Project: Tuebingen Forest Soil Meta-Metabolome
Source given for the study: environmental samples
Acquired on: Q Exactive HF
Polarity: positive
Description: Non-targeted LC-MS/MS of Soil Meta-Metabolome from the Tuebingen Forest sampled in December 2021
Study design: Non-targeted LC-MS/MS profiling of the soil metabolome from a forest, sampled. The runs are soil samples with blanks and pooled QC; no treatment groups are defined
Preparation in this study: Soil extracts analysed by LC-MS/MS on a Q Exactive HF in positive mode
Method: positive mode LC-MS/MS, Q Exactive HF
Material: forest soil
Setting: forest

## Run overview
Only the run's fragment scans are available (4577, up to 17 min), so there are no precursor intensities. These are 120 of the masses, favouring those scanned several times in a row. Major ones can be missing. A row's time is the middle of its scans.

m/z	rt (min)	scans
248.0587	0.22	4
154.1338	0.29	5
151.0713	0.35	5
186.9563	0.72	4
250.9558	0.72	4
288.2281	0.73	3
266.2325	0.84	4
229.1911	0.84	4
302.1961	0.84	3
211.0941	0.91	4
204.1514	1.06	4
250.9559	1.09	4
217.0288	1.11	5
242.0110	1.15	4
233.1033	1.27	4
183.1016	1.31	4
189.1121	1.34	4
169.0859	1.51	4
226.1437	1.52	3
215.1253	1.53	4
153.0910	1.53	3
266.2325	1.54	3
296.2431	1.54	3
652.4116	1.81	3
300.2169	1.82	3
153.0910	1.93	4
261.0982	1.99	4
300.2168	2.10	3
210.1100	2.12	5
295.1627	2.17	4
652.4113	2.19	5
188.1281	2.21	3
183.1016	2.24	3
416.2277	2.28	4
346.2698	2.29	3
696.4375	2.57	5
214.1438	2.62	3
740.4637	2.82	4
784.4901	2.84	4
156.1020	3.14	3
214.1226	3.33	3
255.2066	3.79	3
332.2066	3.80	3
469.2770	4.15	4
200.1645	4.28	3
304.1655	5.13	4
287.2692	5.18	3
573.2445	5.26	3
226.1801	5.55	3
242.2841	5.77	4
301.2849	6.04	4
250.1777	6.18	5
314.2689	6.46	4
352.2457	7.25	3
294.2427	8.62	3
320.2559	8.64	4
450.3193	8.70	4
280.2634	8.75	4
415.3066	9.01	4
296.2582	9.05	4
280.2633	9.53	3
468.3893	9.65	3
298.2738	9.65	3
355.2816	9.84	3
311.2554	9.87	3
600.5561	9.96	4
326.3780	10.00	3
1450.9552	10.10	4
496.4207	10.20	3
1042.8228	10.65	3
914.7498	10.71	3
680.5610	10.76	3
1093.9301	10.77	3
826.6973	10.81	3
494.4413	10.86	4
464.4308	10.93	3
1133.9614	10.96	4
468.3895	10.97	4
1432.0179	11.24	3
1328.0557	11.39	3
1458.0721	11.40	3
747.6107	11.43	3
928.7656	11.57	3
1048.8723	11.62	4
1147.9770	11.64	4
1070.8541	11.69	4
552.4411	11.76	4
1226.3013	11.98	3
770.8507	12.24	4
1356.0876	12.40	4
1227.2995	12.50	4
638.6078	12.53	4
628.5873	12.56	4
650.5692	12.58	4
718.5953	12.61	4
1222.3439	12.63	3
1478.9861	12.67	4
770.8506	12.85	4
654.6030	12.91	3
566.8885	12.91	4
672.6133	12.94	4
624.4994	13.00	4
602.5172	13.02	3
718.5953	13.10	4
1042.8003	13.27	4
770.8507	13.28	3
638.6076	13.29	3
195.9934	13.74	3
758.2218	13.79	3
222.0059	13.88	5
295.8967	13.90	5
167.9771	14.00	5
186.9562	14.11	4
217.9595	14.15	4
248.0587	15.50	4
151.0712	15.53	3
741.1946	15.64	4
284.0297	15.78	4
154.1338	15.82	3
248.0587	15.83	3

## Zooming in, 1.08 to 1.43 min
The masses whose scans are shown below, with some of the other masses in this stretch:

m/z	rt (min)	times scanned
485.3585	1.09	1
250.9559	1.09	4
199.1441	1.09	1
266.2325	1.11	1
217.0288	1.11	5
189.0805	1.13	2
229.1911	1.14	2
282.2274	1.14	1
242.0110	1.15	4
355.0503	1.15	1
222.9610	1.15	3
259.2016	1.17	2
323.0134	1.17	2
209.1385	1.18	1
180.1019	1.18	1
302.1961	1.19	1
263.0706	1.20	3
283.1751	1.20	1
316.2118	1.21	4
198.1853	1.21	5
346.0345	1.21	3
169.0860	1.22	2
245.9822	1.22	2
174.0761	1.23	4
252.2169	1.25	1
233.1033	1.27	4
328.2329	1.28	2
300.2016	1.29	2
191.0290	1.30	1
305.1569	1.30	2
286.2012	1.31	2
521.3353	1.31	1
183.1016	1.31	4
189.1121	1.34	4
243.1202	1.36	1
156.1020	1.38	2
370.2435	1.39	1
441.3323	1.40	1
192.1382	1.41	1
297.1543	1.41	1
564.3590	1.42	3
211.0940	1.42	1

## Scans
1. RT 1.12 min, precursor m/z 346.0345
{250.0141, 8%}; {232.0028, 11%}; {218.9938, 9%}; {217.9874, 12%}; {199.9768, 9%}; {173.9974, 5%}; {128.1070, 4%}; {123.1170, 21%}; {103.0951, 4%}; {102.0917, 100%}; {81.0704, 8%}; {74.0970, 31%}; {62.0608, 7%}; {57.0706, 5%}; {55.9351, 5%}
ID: Low-mass fragments fit 123.1170 C9H15+, 102.0917 C5H12NO+, 81.0704 C6H9+, 74.0970 C4H12N+.

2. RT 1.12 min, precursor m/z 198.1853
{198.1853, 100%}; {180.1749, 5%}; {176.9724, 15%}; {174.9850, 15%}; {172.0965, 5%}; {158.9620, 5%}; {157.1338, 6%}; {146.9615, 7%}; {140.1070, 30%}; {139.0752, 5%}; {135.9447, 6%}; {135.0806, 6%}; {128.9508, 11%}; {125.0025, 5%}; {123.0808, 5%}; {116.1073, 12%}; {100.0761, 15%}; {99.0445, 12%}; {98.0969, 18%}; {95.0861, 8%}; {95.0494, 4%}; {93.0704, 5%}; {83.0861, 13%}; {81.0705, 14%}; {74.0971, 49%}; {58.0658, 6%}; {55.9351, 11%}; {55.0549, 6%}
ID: Ion C12H24NO+, likely [M+H]+ of C12H23NO; structure open. Confidence 0.80.
Peak assignments:
  198.1853: C12H24NO+ precursor
  180.1749: C12H22N+ loss of H2O
  140.1070: C8H14NO+ loss of C4H10
  116.1073: C6H14NO+ loss of C6H10
  100.0761: C5H10NO+ loss of C7H14
  98.0969: C6H12N+
  95.0861: C7H11+
  95.0494: C6H7O+
  93.0704: C7H9+
  83.0861: C6H11+
  81.0705: C6H9+
  74.0971: C4H12N+
  58.0658: C3H8N+
  55.0549: C4H7+

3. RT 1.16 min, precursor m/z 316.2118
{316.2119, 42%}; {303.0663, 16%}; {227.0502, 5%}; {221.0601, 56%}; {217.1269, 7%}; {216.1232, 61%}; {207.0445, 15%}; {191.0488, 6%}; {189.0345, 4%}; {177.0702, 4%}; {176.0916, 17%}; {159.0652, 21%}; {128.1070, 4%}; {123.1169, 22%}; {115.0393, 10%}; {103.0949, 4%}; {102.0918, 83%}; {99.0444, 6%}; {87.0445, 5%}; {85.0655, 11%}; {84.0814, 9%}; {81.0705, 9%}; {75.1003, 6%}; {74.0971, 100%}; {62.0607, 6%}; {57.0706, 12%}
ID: [M+H]+ of C16H29NO5; a weak lead is COC(=O)CCC(=O)OCCN1C(C)(C)CC(O)CC1(C)C or something close to it. Confidence 0.50.
Peak assignments:
  316.2119: C16H30NO5+ precursor
  216.1232: C10H18NO4+
  176.0916: C7H14NO4+
  159.0652: C7H11O4+
  128.1070: C7H14NO+
  123.1169: C9H15+
  115.0393: C5H7O3+
  102.0918: C5H12NO+
  99.0444: C5H7O2+
  87.0445: C4H7O2+
  85.0655: C5H9O+
  84.0814: C5H10N+
  81.0705: C6H9+
  74.0971: C4H12N+
  62.0607: C2H8NO+
  57.0706: C4H9+
Structure candidates for C16H29NO5 [M+H]+, most likely first:
  COC(=O)CCC(=O)OCCN1C(C)(C)CC(O)CC1(C)C, p=0.34
  C=C(CC(=O)OC)OOCCN1C(C)(C)CC(O)CC1(C)C, p=0.17
  COC(=O)CCC(=O)OCCN1C(C)(C)CCC(O)C1(C)C, p=0.03
  something else, p=0.46

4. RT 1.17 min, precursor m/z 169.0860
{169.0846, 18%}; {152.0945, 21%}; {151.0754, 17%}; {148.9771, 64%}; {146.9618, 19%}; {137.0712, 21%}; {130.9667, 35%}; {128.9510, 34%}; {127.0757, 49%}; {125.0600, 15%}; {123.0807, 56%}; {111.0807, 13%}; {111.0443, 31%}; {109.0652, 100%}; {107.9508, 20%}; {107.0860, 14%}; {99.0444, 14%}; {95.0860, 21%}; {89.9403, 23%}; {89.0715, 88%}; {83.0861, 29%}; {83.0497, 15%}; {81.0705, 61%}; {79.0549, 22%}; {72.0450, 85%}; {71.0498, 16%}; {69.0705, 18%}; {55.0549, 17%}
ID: Precursor loses C2H2O to 127.0757, CH2O2 to 123.0807, C2H4O2 to 109.0652, C3H2O3 to 83.0861. Low-mass fragments fit 137.0712 C7H9N2O+, 127.0757 C7H11O2+, 125.0600 C7H9O2+, 123.0807 C8H11O+, 111.0807 C7H11O+, 111.0443 C6H7O2+, 109.0652 C7H9O+, 107.0860 C8H11+, 99.0444 C5H7O2+, 95.0860 C7H11+, 89.0715 C3H9N2O+, 83.0861 C6H11+, 83.0497 C5H7O+, 81.0705 C6H9+, 79.0549 C6H7+, 71.0498 C4H7O+, 69.0705 C5H9+.

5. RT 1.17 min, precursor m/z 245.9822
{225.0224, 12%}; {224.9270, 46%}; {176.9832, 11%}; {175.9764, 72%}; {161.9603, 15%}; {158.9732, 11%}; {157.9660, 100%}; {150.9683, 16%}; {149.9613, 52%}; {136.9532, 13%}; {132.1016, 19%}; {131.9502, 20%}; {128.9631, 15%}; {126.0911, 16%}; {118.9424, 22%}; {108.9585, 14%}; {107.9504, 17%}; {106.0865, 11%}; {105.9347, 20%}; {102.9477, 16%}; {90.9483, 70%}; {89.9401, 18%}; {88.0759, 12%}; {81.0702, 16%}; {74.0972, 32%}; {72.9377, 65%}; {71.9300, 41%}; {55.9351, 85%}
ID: Likely inorganic or metal-containing ion. Confidence 0.80.

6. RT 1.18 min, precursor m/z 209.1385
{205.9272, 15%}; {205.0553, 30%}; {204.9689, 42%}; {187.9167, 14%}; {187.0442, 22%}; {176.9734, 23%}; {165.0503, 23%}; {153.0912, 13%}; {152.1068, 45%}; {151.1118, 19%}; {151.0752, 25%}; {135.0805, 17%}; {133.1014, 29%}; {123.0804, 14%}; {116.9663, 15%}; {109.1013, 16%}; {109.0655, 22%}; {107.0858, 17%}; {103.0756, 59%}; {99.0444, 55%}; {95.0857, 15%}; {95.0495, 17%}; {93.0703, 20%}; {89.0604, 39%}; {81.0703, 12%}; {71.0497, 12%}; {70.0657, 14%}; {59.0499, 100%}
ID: Low-mass fragments fit 103.0756 C5H11O2+, 89.0604 C4H9O2+, 70.0657 C4H8N+. Commonly read as 89.0604 (polyethylene glycol unit), though other structures fit.

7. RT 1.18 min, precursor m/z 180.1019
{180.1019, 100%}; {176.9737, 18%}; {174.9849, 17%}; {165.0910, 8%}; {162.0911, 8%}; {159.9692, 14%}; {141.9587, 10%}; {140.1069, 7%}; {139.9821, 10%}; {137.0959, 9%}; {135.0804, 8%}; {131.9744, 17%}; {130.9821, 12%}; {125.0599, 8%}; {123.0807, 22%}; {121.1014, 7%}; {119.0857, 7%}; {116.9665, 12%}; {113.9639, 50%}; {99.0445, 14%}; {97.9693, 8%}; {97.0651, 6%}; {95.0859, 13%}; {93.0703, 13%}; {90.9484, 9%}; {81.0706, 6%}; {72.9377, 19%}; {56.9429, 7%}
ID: Ion formula probably C10H14NO2+. This spectrum alone may not be enough to confirm it. Some main peaks are unassigned, so the spectrum may be mixed.

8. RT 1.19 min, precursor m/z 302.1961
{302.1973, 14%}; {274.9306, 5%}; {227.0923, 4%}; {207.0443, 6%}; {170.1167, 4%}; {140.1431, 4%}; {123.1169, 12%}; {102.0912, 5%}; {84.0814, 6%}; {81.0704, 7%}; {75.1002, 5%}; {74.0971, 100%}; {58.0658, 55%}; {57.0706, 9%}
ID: Ion C15H28NO5+, likely [M+H]+ of C15H27NO5; structure open. Confidence 0.83.
Peak assignments:
  302.1973: C15H28NO5+ precursor
  140.1431: C9H18N+
  123.1169: C9H15+
  102.0912: C5H12NO+
  84.0814: C5H10N+
  81.0704: C6H9+
  74.0971: C4H12N+
  58.0658: C3H8N+
  57.0706: C4H9+

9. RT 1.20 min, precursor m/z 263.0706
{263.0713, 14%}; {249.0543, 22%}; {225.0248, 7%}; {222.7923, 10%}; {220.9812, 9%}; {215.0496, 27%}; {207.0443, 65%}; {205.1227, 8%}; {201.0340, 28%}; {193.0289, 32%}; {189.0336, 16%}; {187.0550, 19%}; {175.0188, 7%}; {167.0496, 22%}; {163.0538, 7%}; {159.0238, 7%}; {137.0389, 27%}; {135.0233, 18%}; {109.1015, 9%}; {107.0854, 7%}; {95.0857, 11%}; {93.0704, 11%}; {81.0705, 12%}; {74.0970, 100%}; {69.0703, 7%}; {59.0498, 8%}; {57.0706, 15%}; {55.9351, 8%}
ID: Low-mass fragments fit 109.1015 C8H13+, 95.0857 C7H11+, 93.0704 C7H9+, 81.0705 C6H9+, 74.0970 C4H12N+, 69.0703 C5H9+, 59.0498 C3H7O+.

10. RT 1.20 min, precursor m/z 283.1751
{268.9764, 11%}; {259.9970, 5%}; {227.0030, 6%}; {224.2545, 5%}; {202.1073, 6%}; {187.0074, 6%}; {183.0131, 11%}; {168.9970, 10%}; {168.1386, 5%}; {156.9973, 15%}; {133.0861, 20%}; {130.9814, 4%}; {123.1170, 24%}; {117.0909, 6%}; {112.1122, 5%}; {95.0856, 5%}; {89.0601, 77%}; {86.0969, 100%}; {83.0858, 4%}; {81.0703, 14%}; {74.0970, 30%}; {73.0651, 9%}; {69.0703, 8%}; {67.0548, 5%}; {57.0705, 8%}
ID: Low-mass fragments fit 168.1386 C10H18NO+, 133.0861 C6H13O3+, 117.0909 C6H13O2+, 112.1122 C7H14N+, 89.0601 C4H9O2+, 86.0969 C5H12N+, 81.0703 C6H9+, 74.0970 C4H12N+, 73.0651 C4H9O+, 69.0703 C5H9+, 57.0705 C4H9+. Commonly read as 133.0861 (polyethylene glycol unit), 89.0601 (polyethylene glycol unit), 86.0969 (leucine or isoleucine immonium), though other structures fit.

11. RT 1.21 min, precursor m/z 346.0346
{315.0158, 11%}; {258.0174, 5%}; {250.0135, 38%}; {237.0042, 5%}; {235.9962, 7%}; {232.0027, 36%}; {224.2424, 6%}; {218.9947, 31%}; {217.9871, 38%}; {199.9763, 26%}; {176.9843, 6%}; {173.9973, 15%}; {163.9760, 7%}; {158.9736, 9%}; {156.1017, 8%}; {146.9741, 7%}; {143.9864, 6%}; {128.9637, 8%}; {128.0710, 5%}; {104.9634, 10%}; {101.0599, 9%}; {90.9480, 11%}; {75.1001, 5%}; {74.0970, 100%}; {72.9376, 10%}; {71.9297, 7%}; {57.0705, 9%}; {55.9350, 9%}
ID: Reads as iron adduct ion (FeC9H21NO7Cl+). Confidence 0.64.

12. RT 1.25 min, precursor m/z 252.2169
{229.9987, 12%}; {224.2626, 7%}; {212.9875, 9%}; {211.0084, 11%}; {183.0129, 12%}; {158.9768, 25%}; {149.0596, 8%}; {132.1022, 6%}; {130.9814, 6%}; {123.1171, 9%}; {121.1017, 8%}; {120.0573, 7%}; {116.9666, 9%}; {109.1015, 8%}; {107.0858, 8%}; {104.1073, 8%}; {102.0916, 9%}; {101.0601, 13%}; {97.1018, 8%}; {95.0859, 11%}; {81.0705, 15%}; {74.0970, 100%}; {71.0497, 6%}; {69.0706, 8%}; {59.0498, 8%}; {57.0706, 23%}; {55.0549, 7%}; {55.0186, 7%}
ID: Low-mass fragments fit 104.1073 C5H14NO+, 74.0970 C4H12N+.

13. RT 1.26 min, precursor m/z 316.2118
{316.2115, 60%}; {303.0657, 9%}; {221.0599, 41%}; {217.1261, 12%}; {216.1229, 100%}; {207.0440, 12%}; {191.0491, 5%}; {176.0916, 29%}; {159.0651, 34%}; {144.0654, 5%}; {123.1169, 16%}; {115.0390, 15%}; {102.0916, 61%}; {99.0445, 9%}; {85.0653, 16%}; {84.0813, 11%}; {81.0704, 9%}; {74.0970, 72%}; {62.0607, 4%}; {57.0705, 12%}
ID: Ion C16H30NO5+, likely [M+H]+ of C16H29NO5; structure open. Confidence 0.93.
Peak assignments:
  316.2115: C16H30NO5+ precursor
  216.1229: C10H18NO4+
  176.0916: C7H14NO4+
  159.0651: C7H11O4+
  144.0654: C6H10NO3+
  123.1169: C9H15+
  115.0390: C5H7O3+
  102.0916: C5H12NO+
  99.0445: C5H7O2+
  85.0653: C5H9O+
  84.0813: C5H10N+
  81.0704: C6H9+
  74.0970: C4H12N+
  62.0607: C2H8NO+
  57.0705: C4H9+
Structure candidates for C16H29NO5 [M+H]+, most likely first:
  COC(=O)CCC(=O)OCCN1C(C)(C)CC(O)CC1(C)C, p=0.34
  C=C(CC(=O)OC)OOCCN1C(C)(C)CC(O)CC1(C)C, p=0.17
  COC(=O)CCC(=O)OCCN1C(C)(C)CCC(O)C1(C)C, p=0.03
  something else, p=0.46

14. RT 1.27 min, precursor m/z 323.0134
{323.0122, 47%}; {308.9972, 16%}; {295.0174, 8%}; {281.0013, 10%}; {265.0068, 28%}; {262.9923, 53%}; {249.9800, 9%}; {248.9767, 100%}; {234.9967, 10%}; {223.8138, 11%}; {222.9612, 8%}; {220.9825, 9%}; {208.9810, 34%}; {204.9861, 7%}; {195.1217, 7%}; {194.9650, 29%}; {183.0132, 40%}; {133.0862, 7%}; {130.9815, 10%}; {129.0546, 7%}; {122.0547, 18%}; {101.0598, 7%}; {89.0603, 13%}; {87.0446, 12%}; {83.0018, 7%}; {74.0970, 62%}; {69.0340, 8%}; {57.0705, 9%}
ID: Precursor loses C2H4O2 to 262.9923. Low-mass fragments fit 101.0598 C5H9O2+, 89.0603 C4H9O2+, 87.0446 C4H7O2+, 74.0970 C4H12N+, 69.0340 C4H5O+, 57.0705 C4H9+.

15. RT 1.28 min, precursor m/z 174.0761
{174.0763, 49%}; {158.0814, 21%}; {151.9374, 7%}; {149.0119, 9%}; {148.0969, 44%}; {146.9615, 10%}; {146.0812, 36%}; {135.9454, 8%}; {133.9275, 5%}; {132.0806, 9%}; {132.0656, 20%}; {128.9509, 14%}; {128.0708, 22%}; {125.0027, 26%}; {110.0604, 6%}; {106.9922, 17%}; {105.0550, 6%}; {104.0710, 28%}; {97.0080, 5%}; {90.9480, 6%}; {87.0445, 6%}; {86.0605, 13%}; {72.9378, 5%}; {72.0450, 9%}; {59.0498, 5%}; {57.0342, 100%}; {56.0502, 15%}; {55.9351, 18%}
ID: Ion formula C7H12NO4+; adduct and structure open. Confidence 0.98.
Peak assignments:
  174.0763: C7H12NO4+ precursor
  146.0812: C6H12NO3+ loss of CO
  132.0656: C5H10NO3+ loss of C2H2O
  128.0708: C6H10NO2+ loss of CH2O2
  110.0604: C6H8NO+ loss of CH2O2 + H2O
  105.0550: C4H9O3+ loss of C3H3NO
  104.0710: C4H10NO2+ loss of C3H2O2
  87.0445: C4H7O2+ loss of C3H5NO2
  86.0605: C4H8NO+ loss of C3H4O3
  72.0450: C3H6NO+
  59.0498: C3H7O+
  57.0342: C3H5O+
  56.0502: C3H6N+

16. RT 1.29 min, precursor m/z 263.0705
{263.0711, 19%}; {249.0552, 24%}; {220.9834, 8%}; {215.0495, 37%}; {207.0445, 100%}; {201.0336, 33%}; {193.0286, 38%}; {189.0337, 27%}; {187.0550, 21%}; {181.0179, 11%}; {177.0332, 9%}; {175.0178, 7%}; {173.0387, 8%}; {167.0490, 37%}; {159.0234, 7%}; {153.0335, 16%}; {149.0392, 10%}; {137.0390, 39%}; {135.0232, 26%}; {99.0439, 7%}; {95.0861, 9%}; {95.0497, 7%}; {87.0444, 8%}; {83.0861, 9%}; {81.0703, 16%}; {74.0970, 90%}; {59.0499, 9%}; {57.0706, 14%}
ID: Low-mass fragments fit 95.0861 C7H11+, 95.0497 C6H7O+, 87.0444 C4H7O2+, 83.0861 C6H11+, 81.0703 C6H9+, 74.0970 C4H12N+.

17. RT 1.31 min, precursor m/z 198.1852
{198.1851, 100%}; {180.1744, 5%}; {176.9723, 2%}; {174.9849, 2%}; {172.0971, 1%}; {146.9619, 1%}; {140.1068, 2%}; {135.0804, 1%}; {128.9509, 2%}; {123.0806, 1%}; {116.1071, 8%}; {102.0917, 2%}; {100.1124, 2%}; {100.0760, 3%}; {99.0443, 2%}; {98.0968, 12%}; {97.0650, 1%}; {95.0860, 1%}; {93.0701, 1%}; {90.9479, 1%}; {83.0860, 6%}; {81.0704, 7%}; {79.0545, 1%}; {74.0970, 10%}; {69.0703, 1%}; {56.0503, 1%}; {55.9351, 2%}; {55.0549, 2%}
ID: Ion C12H24NO+, likely [M+H]+ of C12H23NO; structure open. Confidence 0.97.
Peak assignments:
  198.1851: C12H24NO+ precursor
  180.1744: C12H22N+ loss of H2O
  140.1068: C8H14NO+ loss of C4H10
  116.1071: C6H14NO+ loss of C6H10
  102.0917: C5H12NO+ loss of C7H12
  100.1124: C6H14N+ loss of C6H10O
  100.0760: C5H10NO+ loss of C7H14
  98.0968: C6H12N+
  97.0650: C6H9O+
  95.0860: C7H11+
  93.0701: C7H9+
  83.0860: C6H11+
  81.0704: C6H9+
  79.0545: C6H7+
  74.0970: C4H12N+
  69.0703: C5H9+
  56.0503: C3H6N+
  55.0549: C4H7+
Structure candidates for C12H23NO [M+H]+, most likely first:
  2-(cyclohexylamino)cyclohexan-1-ol, OC1CCCCC1NC1CCCCC1, p=0.10
  something else, p=0.90

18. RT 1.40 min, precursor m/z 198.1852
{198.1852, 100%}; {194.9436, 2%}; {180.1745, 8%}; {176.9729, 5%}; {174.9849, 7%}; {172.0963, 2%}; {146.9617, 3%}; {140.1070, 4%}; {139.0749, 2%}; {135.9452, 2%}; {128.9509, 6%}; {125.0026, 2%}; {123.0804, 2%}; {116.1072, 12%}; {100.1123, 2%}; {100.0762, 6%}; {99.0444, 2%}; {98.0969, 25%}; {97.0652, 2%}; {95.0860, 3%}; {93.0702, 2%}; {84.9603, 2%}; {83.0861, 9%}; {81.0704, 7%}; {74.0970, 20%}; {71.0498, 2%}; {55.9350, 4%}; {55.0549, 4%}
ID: Ion C12H24NO+, likely [M+H]+ of C12H23NO; structure open. Confidence 0.98.
Peak assignments:
  198.1852: C12H24NO+ precursor
  180.1745: C12H22N+ loss of H2O
  140.1070: C8H14NO+ loss of C4H10
  116.1072: C6H14NO+ loss of C6H10
  100.1123: C6H14N+ loss of C6H10O
  100.0762: C5H10NO+ loss of C7H14
  98.0969: C6H12N+
  97.0652: C6H9O+
  95.0860: C7H11+
  93.0702: C7H9+
  83.0861: C6H11+
  81.0704: C6H9+
  74.0970: C4H12N+
  71.0498: C4H7O+
  55.0549: C4H7+
Structure candidates for C12H23NO [M+H]+, most likely first:
  2-(cyclohexylamino)cyclohexan-1-ol, OC1CCCCC1NC1CCCCC1, p=0.10
  something else, p=0.90

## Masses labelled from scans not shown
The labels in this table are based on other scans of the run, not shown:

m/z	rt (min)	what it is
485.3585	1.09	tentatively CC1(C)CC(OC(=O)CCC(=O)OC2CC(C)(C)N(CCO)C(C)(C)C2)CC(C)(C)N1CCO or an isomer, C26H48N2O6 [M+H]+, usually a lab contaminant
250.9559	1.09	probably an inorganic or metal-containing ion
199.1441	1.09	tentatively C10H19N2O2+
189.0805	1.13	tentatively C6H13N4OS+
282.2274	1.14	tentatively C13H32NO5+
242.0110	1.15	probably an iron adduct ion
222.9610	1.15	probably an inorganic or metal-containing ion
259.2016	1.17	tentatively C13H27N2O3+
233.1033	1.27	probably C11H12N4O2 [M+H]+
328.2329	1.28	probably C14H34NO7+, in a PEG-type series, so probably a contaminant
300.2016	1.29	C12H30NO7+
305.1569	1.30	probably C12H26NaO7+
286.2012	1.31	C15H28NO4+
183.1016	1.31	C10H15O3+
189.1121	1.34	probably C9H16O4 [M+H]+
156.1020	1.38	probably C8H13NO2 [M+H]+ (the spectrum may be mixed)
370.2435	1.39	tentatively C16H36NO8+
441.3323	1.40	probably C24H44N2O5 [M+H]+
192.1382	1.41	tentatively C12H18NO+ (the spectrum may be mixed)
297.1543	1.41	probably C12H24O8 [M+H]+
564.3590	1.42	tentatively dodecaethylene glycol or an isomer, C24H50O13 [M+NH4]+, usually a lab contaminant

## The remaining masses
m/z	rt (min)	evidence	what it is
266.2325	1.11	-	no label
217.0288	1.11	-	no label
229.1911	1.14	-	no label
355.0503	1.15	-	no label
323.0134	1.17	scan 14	no label
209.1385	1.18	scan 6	no label
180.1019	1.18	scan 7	tentatively C10H14NO2+ (the spectrum may be mixed)
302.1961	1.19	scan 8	probably C15H27NO5 [M+H]+
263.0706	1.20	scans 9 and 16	no label
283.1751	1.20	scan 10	no label
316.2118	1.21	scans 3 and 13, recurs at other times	tentatively COC(=O)CCC(=O)OCCN1C(C)(C)CC(O)CC1(C)C or an isomer, C16H29NO5 [M+H]+, usually a lab contaminant (perhaps background, or a peak's tail)
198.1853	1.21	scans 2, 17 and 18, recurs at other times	probably C12H23NO [M+H]+ (perhaps background, or a peak's tail)
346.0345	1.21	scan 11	probably an iron adduct ion
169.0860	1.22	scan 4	no label
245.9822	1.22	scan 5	probably an inorganic or metal-containing ion
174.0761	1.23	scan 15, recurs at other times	C7H12NO4+ (perhaps background, or a peak's tail)
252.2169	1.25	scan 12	no label
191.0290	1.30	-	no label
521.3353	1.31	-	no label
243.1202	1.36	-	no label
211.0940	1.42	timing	probably [M+Na]+ of the molecule that gives 189.1121 (C9H16O4)

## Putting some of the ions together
- At 1.34 min, 2 masses probably come from one molecule, C9H16O4: 189.1121 [M+H]+ and 211.0940 [M+Na]+.